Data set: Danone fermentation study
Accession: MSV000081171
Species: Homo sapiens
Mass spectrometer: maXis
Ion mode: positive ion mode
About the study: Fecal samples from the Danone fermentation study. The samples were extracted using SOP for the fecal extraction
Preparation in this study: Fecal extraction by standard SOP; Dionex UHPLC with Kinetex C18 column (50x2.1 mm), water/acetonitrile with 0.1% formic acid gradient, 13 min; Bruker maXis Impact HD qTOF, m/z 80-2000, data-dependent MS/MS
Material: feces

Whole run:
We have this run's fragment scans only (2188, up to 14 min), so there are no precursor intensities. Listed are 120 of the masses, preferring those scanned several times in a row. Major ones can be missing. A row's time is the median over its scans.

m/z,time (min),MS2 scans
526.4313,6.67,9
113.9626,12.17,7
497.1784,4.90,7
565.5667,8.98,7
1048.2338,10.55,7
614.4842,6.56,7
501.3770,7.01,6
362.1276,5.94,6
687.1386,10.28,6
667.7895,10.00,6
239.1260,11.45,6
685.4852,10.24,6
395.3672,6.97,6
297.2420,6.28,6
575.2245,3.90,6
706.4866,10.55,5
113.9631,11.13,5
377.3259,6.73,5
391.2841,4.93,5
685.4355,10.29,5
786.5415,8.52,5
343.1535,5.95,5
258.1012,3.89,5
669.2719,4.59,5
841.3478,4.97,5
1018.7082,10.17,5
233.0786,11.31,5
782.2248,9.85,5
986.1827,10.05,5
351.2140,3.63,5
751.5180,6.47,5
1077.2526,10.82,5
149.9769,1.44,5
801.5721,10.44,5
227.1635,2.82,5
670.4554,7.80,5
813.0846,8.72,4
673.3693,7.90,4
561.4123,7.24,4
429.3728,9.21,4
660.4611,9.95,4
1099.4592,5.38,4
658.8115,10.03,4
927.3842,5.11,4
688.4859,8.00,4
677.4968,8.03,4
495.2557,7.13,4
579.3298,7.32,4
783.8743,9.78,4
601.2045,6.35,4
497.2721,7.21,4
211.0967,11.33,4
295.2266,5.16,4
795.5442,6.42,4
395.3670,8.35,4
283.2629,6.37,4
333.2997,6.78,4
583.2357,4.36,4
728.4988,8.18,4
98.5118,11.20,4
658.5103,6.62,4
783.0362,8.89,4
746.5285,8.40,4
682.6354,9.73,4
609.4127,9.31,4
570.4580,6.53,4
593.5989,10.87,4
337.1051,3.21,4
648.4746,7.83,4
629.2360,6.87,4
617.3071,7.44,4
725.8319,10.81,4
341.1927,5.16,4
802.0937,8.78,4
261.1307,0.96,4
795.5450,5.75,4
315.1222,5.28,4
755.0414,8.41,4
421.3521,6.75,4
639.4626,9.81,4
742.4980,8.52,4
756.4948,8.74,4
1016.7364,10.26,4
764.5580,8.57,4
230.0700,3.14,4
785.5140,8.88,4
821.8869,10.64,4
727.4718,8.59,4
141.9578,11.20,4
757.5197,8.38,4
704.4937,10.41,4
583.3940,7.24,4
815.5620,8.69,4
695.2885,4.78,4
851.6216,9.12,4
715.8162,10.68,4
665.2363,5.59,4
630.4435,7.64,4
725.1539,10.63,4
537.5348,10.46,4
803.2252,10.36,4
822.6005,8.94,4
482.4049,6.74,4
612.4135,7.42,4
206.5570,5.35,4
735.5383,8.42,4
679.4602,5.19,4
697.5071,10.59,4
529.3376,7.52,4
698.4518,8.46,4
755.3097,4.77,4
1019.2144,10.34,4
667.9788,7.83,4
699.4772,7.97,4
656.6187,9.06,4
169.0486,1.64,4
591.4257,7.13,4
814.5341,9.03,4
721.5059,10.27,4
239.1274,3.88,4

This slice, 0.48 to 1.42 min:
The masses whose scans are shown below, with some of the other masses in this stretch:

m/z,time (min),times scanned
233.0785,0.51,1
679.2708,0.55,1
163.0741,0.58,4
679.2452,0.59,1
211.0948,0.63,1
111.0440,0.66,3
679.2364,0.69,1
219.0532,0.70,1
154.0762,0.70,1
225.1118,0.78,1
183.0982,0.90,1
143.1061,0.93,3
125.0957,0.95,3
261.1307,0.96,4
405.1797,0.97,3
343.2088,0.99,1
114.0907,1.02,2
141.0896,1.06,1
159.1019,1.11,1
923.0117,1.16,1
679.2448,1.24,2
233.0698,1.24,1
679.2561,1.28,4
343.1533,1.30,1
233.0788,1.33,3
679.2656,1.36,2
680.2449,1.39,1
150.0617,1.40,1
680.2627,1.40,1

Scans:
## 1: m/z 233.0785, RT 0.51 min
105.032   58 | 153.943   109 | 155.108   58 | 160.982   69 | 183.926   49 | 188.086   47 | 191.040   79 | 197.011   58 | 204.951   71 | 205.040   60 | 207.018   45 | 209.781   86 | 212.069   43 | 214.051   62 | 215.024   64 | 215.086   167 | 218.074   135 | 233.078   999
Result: Tentative composition C11H14NaO4+. This scan alone may not settle the call.

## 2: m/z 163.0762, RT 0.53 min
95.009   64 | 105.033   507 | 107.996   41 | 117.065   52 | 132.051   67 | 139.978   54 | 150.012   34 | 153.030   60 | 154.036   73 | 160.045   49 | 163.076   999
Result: Tentative composition C10H11O2+. This scan alone may not settle the call.
Chance of each structure for C10H10O2 [M+H]+:
- Allyl benzoate, C=CCOC(=O)c1ccccc1 35%
- Benzoylacetone, CC(=O)CC(=O)c1ccccc1 12%
- other 53%

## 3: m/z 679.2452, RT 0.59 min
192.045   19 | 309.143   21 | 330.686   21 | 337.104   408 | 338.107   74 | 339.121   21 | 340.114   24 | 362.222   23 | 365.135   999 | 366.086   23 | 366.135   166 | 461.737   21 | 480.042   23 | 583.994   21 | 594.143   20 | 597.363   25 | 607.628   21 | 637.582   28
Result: Tentative composition C35H35N8O5S+. This scan alone may not settle the call.
Chance of each structure for C35H34N8O5S [M+H]+:
- [C-]#[N+]C(=Cc1cc2c(s1)-c1ccc(N(C)CCOC(=O)NCc3ccc(COc4nc(N)nc5nc[nH]c45)cc3)cc1C2(C)C)C(=O)OC 17%
- COC(=O)C(C#N)=Cc1cc2c(s1)-c1ccc(N(C)CCOC(=O)NCc3ccc(COc4nc(N)nc5nc[nH]c45)cc3)cc1C2(C)C 7%
- other 76%

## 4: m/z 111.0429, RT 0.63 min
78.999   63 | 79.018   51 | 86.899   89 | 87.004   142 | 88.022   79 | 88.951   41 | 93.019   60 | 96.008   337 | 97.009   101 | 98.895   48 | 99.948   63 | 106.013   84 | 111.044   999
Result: Mass differences fit CH4O to 79.018. Fragments with one fitting formula: 79.018 C5H3O+. No confident formula. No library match.

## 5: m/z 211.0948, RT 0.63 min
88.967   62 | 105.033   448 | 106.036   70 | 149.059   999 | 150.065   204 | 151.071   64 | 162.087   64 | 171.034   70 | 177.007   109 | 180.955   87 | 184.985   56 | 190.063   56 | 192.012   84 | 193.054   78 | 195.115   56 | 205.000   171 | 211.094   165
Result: Tentative composition C9H16NaO4+. This scan alone may not settle the call.

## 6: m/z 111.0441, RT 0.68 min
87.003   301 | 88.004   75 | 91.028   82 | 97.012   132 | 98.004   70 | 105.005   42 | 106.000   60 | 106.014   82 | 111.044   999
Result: Tentative composition C6H7O2+. This scan alone may not settle the call.

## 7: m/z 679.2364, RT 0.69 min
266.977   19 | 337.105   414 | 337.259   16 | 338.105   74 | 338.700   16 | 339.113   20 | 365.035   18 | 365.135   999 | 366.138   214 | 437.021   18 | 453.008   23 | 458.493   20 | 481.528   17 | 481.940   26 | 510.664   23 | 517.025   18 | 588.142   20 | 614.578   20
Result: Formula candidates: C34H40NaO13+ 0.24. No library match.

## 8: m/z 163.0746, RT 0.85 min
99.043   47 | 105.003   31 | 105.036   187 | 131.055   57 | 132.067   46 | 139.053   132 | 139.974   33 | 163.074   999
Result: Tentative composition C10H11O2+. This scan alone may not settle the call.

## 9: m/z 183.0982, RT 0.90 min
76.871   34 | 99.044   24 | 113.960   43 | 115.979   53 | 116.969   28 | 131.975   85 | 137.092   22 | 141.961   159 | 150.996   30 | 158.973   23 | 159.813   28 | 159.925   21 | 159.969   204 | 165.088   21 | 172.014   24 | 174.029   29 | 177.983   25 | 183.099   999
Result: Likely inorganic or metal-containing ion. This scan alone may not settle the call.

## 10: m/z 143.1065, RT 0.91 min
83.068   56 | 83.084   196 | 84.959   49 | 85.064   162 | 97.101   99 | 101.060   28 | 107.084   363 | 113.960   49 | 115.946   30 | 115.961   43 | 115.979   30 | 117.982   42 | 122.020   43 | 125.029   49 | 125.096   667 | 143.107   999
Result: Mass differences fit H2O to 125.096, 2 H2O to 107.084, CH2O2 to 97.101, C2H4O2 to 83.084. Likely formula C8H14O2 ([M+H]+, ion C8H15O2+). This scan alone may not settle the call.

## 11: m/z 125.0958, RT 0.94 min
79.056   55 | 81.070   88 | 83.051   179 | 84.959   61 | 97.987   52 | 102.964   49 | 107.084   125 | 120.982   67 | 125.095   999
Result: Mass differences fit H2O to 107.084. Likely formula C8H12O ([M+H]+, ion C8H13O+).

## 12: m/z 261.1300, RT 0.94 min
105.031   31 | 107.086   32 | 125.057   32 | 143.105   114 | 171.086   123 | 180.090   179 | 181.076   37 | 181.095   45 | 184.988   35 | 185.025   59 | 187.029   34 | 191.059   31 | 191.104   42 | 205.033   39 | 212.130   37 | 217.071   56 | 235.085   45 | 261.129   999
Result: Tentative composition C10H22NaO6+. Another ion of the same compound would help confirm this.

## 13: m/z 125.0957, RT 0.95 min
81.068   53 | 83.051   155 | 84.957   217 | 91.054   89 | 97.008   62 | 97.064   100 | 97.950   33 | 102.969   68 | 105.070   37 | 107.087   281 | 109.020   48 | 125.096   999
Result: Mass differences fit C2H4 to 97.064. Peaks explained: 97.064 C6H9O+, 91.054 C7H7+. Likely formula C8H12O ([M+H]+, ion C8H13O+).

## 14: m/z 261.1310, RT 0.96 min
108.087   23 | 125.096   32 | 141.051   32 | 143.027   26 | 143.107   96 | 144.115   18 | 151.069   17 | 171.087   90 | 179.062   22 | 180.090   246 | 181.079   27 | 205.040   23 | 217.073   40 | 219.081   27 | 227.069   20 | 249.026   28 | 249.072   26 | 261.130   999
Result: Tentative composition C10H22NaO6+. Another ion of the same compound would help confirm this.

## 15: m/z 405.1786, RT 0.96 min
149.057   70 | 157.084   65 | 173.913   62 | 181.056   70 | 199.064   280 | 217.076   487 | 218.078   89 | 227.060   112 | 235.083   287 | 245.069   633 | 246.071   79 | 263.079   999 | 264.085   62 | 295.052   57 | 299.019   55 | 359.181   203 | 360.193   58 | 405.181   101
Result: Tentative composition C24H25N2O4+. This scan alone may not settle the call.

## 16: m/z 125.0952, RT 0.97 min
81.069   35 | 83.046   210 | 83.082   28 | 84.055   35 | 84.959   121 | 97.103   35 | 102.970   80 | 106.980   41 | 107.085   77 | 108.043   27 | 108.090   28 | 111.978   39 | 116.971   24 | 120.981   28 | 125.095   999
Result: Mass differences fit H2O to 107.085. Composition C8H13O+; not identified further. This scan alone may not settle the call.

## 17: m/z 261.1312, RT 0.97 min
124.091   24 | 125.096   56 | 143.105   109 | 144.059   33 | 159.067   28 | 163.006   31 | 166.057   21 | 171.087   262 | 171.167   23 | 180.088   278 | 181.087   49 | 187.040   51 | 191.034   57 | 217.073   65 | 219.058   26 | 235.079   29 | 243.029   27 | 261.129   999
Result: Tentative composition C10H22NaO6+. Another ion of the same compound would help confirm this.

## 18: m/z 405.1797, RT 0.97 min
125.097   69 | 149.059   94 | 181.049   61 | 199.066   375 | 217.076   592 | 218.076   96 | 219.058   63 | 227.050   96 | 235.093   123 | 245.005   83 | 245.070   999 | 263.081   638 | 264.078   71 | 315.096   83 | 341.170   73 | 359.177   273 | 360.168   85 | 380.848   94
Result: Tentative composition C24H25N2O4+. This scan alone may not settle the call.

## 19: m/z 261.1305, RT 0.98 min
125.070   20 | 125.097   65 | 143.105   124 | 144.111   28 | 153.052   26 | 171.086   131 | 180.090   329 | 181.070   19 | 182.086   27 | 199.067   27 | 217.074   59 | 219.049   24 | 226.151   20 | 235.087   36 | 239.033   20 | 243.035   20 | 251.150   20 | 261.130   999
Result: Tentative composition C10H22NaO6+. Another ion of the same compound would help confirm this.

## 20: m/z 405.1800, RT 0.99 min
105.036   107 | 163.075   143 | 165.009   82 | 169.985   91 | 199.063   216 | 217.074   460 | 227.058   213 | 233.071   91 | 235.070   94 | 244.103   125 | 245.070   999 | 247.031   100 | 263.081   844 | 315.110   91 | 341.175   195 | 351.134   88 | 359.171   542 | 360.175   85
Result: Tentative composition C24H25N2O4+. This scan alone may not settle the call.

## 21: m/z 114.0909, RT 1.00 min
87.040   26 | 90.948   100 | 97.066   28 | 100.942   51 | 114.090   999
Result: Composition C6H12NO+; not identified further. This scan alone may not settle the call.

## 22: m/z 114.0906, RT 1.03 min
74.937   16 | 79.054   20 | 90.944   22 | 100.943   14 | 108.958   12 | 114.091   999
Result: Mass differences fit H2O + NH3 to 79.054. Composition C6H12NO+; not identified further. This scan alone may not settle the call.

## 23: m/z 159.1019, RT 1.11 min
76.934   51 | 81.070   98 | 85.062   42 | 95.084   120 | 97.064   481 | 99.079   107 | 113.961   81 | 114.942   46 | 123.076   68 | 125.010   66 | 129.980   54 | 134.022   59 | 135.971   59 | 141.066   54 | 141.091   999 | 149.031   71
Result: Mass differences fit H2O to 141.091. Likely formula C8H14O3 ([M+H]+, ion C8H15O3+). This scan alone may not settle the call.

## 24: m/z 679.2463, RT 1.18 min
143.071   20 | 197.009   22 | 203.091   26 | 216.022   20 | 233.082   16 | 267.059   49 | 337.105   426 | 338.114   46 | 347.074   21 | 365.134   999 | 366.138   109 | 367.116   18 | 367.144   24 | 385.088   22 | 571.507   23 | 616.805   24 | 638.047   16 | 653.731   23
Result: Tentative composition C35H35N8O5S+. This scan alone may not settle the call.
Chance of each structure for C35H34N8O5S [M+H]+:
- [C-]#[N+]C(=Cc1cc2c(s1)-c1ccc(N(C)CCOC(=O)NCc3ccc(COc4nc(N)nc5nc[nH]c45)cc3)cc1C2(C)C)C(=O)OC 10%
- COC(=O)C(C#N)=Cc1cc2c(s1)-c1ccc(N(C)CCOC(=O)NCc3ccc(COc4nc(N)nc5nc[nH]c45)cc3)cc1C2(C)C 4%
- other 86%

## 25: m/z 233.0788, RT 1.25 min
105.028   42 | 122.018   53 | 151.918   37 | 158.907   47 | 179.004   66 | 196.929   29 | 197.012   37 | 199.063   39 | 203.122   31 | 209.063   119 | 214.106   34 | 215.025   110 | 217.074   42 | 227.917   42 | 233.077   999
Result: Tentative composition C11H14NaO4+. This scan alone may not settle the call.

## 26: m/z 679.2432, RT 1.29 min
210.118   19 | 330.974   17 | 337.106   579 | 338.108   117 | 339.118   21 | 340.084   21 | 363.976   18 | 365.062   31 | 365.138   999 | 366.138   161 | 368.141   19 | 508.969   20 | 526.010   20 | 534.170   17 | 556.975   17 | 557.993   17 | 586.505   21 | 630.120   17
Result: Tentative composition C35H35N8O5S+. This scan alone may not settle the call.
Chance of each structure for C35H34N8O5S [M+H]+:
- [C-]#[N+]C(=Cc1cc2c(s1)-c1ccc(N(C)CCOC(=O)NCc3ccc(COc4nc(N)nc5nc[nH]c45)cc3)cc1C2(C)C)C(=O)OC 20%
- COC(=O)C(C#N)=Cc1cc2c(s1)-c1ccc(N(C)CCOC(=O)NCc3ccc(COc4nc(N)nc5nc[nH]c45)cc3)cc1C2(C)C 9%
- other 71%

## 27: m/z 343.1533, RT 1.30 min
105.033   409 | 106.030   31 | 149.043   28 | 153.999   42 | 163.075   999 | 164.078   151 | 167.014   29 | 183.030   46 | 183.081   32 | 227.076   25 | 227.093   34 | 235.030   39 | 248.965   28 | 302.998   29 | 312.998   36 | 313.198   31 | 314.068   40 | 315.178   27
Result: Likely Di(propylene glycol) dibenzoate, CC(COCC(C)OC(=O)c1ccccc1)OC(=O)c1ccccc1 (C20H22O5, [M+H]+). This scan alone may not settle the call.
Chance of each structure for C20H22O5 [M+H]+:
- Di(propylene glycol) dibenzoate, CC(COCC(C)OC(=O)c1ccccc1)OC(=O)c1ccccc1 73%
- 2-(2-benzoyloxypropoxy)propyl benzoate, CC(COC(=O)c1ccccc1)OCC(C)OC(=O)c1ccccc1 5%
- other 22%

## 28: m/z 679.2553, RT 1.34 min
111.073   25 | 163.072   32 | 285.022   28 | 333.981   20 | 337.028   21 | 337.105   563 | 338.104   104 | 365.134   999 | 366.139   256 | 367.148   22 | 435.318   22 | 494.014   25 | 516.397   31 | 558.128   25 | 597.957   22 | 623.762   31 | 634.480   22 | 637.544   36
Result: Formula candidates: C31H44NaO15+ 0.09. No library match.

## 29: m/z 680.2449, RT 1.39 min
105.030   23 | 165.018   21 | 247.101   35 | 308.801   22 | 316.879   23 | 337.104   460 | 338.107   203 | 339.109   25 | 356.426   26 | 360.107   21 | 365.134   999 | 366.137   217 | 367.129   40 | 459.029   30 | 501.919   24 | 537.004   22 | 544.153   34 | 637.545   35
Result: Tentative composition C35H35N8O5S+. What was isolated is the M+1 isotope of that ion.

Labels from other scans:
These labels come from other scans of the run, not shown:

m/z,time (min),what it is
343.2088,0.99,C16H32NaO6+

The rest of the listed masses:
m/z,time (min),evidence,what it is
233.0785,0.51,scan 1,tentatively C11H14NaO4+
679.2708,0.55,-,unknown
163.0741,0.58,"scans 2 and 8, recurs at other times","tentatively C10H11O2+ (perhaps background, or a peak's tail)"
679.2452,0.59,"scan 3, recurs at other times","tentatively C35H35N8O5S+ (perhaps background, or a peak's tail)"
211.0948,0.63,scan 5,tentatively C9H16NaO4+
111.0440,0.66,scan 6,tentatively C6H7O2+
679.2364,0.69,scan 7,unknown
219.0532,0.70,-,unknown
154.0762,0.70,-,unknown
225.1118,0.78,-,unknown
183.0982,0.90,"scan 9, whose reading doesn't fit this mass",unknown
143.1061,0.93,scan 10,probably C8H14O2 [M+H]+
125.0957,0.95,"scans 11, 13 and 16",probably C8H12O [M+H]+
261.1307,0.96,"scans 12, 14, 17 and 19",tentatively C10H22NaO6+
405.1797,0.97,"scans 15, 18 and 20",tentatively C24H25N2O4+
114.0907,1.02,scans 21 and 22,probably C6H12NO+
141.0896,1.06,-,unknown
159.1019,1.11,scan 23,probably C8H14O3 [M+H]+
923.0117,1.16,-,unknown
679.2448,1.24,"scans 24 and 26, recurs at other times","tentatively C35H35N8O5S+ (perhaps background, or a peak's tail)"
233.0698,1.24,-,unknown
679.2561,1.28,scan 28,unknown
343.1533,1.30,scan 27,"likely Di(propylene glycol) dibenzoate, C20H22O5 [M+H]+, usually a lab contaminant"
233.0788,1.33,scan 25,tentatively C11H14NaO4+
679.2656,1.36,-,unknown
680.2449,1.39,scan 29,perhaps an isotope peak of C35H35N8O5S+
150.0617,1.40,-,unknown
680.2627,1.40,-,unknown